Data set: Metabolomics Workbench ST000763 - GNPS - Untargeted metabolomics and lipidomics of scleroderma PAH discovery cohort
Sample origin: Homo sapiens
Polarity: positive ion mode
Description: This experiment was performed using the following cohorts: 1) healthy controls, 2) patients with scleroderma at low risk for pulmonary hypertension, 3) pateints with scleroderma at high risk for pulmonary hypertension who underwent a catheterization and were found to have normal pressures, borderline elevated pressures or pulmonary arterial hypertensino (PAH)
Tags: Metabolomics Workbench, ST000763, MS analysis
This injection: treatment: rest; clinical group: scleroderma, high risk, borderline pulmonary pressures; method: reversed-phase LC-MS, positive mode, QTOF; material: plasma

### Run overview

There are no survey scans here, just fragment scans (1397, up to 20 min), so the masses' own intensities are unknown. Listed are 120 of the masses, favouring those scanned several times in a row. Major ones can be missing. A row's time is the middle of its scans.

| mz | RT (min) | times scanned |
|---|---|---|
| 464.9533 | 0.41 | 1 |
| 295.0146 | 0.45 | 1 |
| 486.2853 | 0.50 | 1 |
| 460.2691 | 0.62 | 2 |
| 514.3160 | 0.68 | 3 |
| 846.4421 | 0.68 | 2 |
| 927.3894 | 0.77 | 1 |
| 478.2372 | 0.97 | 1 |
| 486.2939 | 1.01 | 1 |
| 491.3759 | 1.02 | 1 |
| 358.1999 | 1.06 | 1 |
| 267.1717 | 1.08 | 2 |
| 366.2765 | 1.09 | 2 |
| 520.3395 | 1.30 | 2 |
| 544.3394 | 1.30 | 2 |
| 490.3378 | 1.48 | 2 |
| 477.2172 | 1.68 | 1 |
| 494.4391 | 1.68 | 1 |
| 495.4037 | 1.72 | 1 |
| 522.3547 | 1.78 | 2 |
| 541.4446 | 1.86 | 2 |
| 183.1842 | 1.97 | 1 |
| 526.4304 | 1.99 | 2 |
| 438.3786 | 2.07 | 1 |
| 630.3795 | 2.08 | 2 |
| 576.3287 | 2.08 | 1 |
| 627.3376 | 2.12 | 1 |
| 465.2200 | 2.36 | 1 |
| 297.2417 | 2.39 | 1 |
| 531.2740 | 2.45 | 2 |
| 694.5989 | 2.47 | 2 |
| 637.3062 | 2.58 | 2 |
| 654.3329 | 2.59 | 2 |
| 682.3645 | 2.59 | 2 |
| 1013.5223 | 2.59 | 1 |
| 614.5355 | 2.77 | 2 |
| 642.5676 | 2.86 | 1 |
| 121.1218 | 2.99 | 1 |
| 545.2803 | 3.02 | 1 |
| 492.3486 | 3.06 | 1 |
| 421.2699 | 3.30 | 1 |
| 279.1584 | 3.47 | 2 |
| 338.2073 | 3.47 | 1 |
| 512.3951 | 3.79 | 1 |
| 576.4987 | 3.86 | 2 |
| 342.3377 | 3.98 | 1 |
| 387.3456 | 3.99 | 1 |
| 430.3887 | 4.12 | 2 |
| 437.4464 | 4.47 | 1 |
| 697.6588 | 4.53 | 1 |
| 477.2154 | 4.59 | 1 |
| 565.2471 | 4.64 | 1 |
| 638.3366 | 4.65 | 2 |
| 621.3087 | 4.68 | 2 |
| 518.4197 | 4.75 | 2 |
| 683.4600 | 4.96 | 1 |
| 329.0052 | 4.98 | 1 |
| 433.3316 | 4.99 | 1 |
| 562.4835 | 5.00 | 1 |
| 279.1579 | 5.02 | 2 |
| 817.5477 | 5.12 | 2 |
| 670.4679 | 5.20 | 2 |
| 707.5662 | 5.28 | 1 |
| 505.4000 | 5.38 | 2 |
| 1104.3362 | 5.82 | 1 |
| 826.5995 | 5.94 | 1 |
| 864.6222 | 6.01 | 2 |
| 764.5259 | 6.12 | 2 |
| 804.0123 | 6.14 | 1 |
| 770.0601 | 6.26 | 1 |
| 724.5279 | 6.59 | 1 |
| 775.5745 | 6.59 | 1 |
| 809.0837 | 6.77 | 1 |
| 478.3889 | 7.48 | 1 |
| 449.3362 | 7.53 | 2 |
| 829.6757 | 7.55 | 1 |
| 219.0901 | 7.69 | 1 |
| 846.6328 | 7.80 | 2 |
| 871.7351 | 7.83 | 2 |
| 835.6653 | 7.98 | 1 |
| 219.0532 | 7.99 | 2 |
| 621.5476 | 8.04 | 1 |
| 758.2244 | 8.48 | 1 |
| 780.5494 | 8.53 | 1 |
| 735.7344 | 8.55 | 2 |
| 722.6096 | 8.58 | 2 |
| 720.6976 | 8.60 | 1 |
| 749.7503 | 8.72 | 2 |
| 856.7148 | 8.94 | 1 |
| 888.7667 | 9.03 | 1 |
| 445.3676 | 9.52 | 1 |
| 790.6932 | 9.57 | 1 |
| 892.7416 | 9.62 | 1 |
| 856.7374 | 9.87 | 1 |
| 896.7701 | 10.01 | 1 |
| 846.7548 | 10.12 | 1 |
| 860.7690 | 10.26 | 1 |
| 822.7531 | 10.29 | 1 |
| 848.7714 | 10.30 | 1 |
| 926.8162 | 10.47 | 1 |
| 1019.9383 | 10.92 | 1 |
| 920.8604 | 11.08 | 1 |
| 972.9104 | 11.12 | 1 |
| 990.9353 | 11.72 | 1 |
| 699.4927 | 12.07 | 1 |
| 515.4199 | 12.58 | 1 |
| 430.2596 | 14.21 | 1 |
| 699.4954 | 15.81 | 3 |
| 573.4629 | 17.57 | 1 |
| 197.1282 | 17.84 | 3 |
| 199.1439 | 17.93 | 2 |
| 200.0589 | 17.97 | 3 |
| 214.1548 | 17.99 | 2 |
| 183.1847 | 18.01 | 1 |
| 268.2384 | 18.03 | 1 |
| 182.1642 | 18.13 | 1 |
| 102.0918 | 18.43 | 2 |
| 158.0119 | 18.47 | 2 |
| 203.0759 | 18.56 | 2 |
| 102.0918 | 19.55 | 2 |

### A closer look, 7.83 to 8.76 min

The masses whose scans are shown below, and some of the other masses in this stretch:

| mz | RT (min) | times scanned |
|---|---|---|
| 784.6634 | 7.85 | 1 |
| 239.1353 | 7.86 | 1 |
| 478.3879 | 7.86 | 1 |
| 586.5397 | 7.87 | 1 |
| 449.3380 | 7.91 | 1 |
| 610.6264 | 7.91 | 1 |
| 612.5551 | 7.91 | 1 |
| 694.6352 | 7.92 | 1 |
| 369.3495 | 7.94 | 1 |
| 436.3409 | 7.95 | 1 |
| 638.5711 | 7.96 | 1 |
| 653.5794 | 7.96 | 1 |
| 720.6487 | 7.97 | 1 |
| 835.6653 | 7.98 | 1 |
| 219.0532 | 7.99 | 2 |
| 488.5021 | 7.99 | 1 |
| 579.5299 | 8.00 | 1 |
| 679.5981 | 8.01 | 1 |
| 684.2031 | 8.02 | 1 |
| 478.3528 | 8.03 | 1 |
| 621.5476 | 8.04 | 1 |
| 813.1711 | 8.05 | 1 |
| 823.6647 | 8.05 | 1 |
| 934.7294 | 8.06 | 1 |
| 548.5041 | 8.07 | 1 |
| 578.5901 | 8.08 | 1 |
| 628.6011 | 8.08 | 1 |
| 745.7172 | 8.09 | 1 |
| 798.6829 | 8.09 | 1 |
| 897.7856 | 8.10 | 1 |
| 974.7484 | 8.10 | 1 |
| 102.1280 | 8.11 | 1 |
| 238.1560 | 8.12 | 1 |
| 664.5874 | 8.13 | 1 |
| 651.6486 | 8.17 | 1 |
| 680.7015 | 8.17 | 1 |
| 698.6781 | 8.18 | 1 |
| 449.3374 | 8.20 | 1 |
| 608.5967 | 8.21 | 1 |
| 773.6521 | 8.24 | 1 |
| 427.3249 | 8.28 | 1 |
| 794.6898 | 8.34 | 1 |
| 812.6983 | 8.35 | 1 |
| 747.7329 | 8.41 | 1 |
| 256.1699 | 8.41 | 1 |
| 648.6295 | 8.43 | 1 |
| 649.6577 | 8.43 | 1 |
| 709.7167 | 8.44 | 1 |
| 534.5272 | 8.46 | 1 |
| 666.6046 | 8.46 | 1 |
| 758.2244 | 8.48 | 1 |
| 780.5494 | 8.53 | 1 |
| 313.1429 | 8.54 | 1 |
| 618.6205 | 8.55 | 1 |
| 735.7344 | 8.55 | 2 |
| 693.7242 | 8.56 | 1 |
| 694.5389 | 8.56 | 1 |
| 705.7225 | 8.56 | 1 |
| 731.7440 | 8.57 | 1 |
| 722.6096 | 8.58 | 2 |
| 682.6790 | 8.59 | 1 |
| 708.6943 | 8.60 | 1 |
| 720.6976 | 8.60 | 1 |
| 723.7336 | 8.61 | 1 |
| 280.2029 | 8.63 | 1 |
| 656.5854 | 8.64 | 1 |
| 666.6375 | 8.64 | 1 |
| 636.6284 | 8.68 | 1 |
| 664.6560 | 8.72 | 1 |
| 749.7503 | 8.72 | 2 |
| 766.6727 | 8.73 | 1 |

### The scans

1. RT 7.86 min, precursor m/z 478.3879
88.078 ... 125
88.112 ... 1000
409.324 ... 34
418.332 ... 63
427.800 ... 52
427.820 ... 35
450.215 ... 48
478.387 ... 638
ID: Best ion formula, uncertain: C29H52NO4+. A better scan would help confirm this.
Annotated peaks: 478.387: precursor | 418.332: C26H44NO3+ (C3H8O lost) | 88.112: C5H14N+

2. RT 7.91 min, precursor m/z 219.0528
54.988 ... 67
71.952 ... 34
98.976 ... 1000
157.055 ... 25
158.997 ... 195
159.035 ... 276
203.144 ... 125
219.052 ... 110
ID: Reads as metal adduct ion.

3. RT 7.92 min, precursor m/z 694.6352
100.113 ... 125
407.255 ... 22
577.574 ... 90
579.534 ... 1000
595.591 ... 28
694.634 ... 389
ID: Best ion formula, uncertain: C43H84NO5+.
Annotated peaks: 694.634: precursor | 579.534: C37H71O4+ | 577.574: C42H73+ | 100.113: C6H14N+

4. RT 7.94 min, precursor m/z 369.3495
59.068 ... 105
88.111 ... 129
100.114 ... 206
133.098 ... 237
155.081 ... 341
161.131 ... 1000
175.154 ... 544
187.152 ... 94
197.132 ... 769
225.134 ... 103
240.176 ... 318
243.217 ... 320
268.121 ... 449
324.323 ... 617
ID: No confident formula. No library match.

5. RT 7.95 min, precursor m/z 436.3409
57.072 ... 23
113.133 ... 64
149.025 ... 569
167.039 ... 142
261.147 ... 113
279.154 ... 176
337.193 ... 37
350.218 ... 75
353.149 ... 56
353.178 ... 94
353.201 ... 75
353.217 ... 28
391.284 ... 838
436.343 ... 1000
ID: Best ion formula, uncertain: C26H46NO4+. This spectrum alone may not be enough to confirm it.
Annotated peaks: 436.343: precursor | 391.284: C24H39O4+ (C2H7N lost) | 149.025: C8H5O3+ | 113.133: C8H17+

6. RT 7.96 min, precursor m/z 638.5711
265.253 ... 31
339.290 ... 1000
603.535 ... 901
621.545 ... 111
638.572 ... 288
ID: DG 18:1_18:1, C39H72O5, [M+NH4]+; diacylglycerol by its class-specific fragments.
Annotated peaks: 638.572: precursor | 621.545: C39H73O5+ (NH3 lost) | 603.535: C39H71O4+ (H2O + NH3 lost) | 339.290: C21H39O3+

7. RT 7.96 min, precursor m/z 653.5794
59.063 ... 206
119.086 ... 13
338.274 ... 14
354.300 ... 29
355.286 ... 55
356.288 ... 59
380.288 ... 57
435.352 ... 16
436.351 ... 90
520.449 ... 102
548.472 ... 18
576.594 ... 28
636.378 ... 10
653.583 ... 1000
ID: Best ion formula, uncertain: C39H77N2O5+. This ion alone may not settle the call.

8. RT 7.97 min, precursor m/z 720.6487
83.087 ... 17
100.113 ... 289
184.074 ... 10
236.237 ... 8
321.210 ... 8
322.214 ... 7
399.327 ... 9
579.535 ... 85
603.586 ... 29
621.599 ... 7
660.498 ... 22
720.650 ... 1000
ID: Best ion formula, uncertain: C45H86NO5+.
Annotated peaks: 720.650: precursor | 603.586: C44H75+ | 579.535: C37H71O4+ | 100.113: C6H14N+
Structure candidates for C45H85NO5 [M+H]+, most likely first: CCCCCCCCC=CCCCCCCCC(=O)OCC(COCCN(CC)CC)OC(=O)CCCCCCCC=CCCCCCCCC, p=0.25 | something else, p=0.75

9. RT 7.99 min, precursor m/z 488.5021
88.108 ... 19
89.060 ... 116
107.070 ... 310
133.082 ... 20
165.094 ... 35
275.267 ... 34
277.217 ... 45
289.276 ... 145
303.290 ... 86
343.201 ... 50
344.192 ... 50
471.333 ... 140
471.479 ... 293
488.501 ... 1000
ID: Best ion formula, uncertain: C30H66NO3+.
Annotated peaks: 488.501: precursor | 471.479: C30H63O3+ (NH3 lost) | 303.290: C18H39O3+ | 107.070: C4H11O3+
Structure candidates for C30H62O3 [M+NH4]+, most likely first: 1-[2-(2-tridecoxyethoxy)ethoxy]tridecane, CCCCCCCCCCCCCOCCOCCOCCCCCCCCCCCCC, p=0.18 | CCCCCCCCCCCCCCCCCCCCCCCCCCOCCOCCO (in silico), p=0.09 | 1-[2-(2-dodecoxyethoxy)ethoxy]tetradecane, CCCCCCCCCCCCCCOCCOCCOCCCCCCCCCCCC, p=0.03 | something else, p=0.70

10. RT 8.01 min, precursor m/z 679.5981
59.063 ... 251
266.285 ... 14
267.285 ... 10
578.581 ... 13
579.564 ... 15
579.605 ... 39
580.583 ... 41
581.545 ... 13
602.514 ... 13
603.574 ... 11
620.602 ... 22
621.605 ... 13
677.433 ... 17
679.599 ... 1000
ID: Best ion formula, uncertain: C41H79N2O5+. This ion alone may not settle the call.

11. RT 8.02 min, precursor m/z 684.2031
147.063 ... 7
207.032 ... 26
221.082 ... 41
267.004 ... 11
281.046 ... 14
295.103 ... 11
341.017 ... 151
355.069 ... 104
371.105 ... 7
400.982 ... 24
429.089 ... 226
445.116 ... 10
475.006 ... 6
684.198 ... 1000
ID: Reads as siloxane background ion.

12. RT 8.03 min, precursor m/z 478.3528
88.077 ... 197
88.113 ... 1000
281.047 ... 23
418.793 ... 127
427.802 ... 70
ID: Low-mass fragments fit 88.113 C5H14N+, 88.077 C4H10NO+. Formula candidates: C28H48NO5+ 0.46. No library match.

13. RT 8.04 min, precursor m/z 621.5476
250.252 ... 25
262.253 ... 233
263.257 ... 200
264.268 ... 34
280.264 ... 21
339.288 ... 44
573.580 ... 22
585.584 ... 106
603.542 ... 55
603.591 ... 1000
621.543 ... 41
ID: Appears at about the same time as scan 6, and together they fit one molecule, C39H72O5, as [M+NH4]+ there and [M+H]+ here. That would make the ion C39H73O5+.

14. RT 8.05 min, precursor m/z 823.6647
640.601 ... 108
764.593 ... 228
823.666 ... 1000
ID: Lipid SM 41:1;O2 (C46H93N2O6P, [M+Na]+); chains and positions are not fixed.
Annotated peaks: 823.666: precursor | 764.593: C43H84NNaO6P+ (C3H9N lost)

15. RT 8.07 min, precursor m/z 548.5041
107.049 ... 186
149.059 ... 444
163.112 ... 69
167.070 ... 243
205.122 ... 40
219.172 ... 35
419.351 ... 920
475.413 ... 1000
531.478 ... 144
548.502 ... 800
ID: [M+NH4]+ of C35H62O3; probably Irganox 1076, CCCCCCCCCCCCCCCCCCOC(=O)CCc1cc(C(C)(C)C)c(O)c(C(C)(C)C)c1 or a near isomer. Likely class: Fatty Acyls.
Annotated peaks: 548.502: precursor | 531.478: C35H63O3+ (NH3 lost) | 475.413: C31H55O3+ (C4H11N lost) | 419.351: C27H47O3+ | 167.070: C9H11O3+ | 163.112: C11H15O+ | 149.059: C9H9O2+ | 107.049: C7H7O+
Structure candidates for C35H62O3 [M+NH4]+, most likely first: Irganox 1076, CCCCCCCCCCCCCCCCCCOC(=O)CCc1cc(C(C)(C)C)c(O)c(C(C)(C)C)c1, p=0.39 | octadecyl 3-(2,3-ditert-butyl-4-hydroxyphenyl)propanoate, CCCCCCCCCCCCCCCCCCOC(=O)CCc1ccc(O)c(C(C)(C)C)c1C(C)(C)C, p=0.03 | something else, p=0.58

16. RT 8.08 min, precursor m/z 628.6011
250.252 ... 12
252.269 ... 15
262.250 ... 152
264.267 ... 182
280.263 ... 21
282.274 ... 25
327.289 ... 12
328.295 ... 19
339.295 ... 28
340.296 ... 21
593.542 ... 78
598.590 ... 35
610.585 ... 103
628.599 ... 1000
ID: Composition C42H78NO2+; not identified further. This ion alone may not settle the call.

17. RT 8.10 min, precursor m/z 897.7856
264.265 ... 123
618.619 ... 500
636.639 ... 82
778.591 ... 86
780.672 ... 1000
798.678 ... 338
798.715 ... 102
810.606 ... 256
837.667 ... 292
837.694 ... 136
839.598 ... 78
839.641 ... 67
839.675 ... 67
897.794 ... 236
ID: Likely the lipid HexCer 47:2;O2 (C53H101NO8, [M+NH4]+).
Annotated peaks: 897.794: precursor | 798.715: C48H96NO7+ (C5H9NO lost) | 798.678: C47H92NO8+ (C6H13N lost) | 780.672: C47H90NO7+ | 618.619: C41H80NO2+

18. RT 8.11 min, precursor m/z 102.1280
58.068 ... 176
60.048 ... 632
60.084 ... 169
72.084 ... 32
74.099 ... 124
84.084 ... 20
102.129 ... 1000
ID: Best ion formula, uncertain: C6H16N+.

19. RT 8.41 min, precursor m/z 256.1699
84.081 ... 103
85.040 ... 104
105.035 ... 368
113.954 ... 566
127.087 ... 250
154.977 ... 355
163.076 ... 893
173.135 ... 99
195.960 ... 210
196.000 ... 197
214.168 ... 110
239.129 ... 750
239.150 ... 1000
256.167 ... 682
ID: Low-mass fragments fit 84.081 C5H10N+. No confident formula. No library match.

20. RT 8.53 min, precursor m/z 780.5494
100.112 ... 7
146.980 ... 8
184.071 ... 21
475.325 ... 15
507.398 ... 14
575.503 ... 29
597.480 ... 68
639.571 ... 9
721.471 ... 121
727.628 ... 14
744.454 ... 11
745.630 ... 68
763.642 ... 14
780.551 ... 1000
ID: Best ion formula, uncertain: C42H80NNaO8P+. This spectrum alone may not be enough to confirm it.

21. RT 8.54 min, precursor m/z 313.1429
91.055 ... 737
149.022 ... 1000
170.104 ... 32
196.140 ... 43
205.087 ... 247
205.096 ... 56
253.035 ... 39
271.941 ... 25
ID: Best ion formula, uncertain: C19H21O4+. This spectrum alone may not be enough to confirm it.

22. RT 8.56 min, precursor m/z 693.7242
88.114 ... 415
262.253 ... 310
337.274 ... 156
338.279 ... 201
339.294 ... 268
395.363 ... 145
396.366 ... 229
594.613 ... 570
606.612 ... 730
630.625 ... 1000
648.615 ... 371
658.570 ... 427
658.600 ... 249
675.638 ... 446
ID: Reads as inorganic or metal-containing ion. A better scan would help confirm this.

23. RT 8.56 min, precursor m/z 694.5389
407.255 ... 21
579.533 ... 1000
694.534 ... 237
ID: Best ion formula, uncertain: C37H77NO8P+. A better scan would help confirm this.

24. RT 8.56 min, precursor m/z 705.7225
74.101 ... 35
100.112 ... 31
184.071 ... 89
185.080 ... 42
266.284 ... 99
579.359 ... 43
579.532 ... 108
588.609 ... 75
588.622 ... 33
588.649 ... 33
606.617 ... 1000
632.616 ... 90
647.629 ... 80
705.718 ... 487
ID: Formula candidates: C46H93N2O2+ 0.16. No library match.

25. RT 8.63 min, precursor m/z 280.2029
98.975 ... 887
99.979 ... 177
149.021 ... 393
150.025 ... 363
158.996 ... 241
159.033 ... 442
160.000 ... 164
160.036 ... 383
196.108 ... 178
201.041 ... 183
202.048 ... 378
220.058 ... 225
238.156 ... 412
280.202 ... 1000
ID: Mass differences fit C3H6 to 238.156. No confident formula. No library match.

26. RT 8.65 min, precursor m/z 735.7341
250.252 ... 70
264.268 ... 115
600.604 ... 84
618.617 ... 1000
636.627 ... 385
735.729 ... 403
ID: A weak lead: Cer 47:2;O2, C47H91NO3, [M+NH4]+.
Annotated peaks: 735.729: precursor | 636.627: C41H82NO3+ (C6H13N lost) | 618.617: C41H80NO2+ | 264.268: C18H34N+ | 250.252: C17H32N+

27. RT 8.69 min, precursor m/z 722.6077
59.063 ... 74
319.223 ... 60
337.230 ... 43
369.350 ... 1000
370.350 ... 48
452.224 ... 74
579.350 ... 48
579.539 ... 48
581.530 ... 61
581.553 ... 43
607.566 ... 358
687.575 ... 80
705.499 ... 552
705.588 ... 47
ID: Likely the lipid CE 20:4;O2 (C47H76O4, [M+NH4]+). A better scan would help confirm this.
Annotated peaks: 687.575: C47H75O3+ (H2O + NH3 lost) | 607.566: C39H75O4+ | 581.553: C37H73O4+ | 581.530: C40H69O2+ | 369.350: C27H45+

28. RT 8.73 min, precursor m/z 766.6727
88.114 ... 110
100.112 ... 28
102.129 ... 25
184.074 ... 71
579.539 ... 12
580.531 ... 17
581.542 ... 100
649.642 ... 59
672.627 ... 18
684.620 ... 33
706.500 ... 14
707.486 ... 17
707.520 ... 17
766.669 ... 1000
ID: Low-mass fragments fit 102.129 C6H16N+, 100.112 C6H14N+. No confident formula. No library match.

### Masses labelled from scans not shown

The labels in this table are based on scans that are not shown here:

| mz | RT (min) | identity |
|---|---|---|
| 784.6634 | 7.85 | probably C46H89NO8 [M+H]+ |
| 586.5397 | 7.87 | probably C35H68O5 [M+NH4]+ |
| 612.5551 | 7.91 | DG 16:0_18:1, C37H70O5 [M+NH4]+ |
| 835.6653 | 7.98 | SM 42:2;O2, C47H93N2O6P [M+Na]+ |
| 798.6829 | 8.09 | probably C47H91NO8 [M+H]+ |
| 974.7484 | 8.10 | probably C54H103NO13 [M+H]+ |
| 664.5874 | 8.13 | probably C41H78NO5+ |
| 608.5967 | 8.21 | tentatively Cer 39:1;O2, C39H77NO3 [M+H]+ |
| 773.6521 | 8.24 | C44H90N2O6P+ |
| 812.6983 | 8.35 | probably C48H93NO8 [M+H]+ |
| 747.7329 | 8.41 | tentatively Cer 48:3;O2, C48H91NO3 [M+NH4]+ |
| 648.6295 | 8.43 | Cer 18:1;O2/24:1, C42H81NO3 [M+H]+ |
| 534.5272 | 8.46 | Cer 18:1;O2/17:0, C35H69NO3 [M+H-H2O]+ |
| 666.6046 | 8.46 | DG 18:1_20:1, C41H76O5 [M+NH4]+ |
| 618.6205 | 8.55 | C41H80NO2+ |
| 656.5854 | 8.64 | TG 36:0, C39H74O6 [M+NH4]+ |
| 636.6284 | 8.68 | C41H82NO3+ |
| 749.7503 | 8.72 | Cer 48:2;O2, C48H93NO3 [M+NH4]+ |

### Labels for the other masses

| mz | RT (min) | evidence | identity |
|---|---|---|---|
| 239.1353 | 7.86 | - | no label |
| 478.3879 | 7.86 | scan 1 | tentatively C29H52NO4+ |
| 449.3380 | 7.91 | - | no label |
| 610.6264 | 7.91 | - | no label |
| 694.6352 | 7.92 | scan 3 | tentatively C43H84NO5+ |
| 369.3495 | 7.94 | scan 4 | no label |
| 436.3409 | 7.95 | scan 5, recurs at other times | tentatively C26H46NO4+ (perhaps background, or a peak's tail) |
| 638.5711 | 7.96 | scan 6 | DG 18:1_18:1, C39H72O5 [M+NH4]+ |
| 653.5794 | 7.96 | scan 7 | tentatively C39H77N2O5+ |
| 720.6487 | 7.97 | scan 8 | tentatively C45H86NO5+ |
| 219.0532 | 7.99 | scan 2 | probably a metal adduct ion |
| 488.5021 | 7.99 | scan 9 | tentatively C30H66NO3+ |
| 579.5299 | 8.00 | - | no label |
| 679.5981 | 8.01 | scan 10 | tentatively C41H79N2O5+ |
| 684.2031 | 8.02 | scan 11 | probably a siloxane background ion |
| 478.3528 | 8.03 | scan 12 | no label |
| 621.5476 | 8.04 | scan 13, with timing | probably [M+H]+ of the molecule that gives 638.5711 (DG 18:1_18:1) |
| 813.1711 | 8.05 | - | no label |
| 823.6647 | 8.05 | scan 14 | SM 41:1;O2, C46H93N2O6P [M+Na]+ |
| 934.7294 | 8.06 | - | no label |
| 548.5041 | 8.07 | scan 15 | likely Irganox 1076 or an isomer, C35H62O3 [M+NH4]+, usually a lab contaminant |
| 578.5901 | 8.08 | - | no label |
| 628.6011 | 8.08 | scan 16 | probably C42H78NO2+ |
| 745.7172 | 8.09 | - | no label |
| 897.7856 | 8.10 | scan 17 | likely HexCer 47:2;O2, C53H101NO8 [M+NH4]+ |
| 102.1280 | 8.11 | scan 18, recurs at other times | tentatively C6H16N+ (perhaps background, or a peak's tail) |
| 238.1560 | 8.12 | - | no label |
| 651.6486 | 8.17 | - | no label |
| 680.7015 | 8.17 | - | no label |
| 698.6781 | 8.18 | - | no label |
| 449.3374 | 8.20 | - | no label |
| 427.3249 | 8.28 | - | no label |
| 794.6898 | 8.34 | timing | probably [M+H-H2O]+ of the molecule that gives 812.6983 (C48H93NO8) |
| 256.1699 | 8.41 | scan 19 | no label |
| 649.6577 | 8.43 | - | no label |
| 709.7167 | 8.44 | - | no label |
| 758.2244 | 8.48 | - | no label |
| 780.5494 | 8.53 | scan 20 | tentatively C42H80NNaO8P+ |
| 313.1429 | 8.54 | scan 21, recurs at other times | tentatively C19H21O4+ (perhaps background, or a peak's tail) |
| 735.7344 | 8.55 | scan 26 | tentatively Cer 47:2;O2, C47H91NO3 [M+NH4]+ |
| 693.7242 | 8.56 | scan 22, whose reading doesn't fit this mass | no label |
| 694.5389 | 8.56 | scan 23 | tentatively C37H77NO8P+ |
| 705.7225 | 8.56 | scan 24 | no label |
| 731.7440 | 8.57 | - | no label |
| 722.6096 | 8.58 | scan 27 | likely CE 20:4;O2, C47H76O4 [M+NH4]+ |
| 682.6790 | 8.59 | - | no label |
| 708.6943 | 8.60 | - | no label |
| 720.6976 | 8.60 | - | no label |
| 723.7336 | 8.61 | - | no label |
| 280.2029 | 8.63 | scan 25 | no label |
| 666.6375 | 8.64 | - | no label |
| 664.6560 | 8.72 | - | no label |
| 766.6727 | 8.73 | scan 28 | no label |

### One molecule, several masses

- At 7.96 min, 2 masses probably come from one molecule, DG 18:1_18:1 (C39H72O5): 638.5711 [M+NH4]+ and 621.5476 [M+H]+.
- At 8.35 min, 2 masses probably come from one molecule, C48H93NO8: 812.6983 [M+H]+ and 794.6898 [M+H-H2O]+.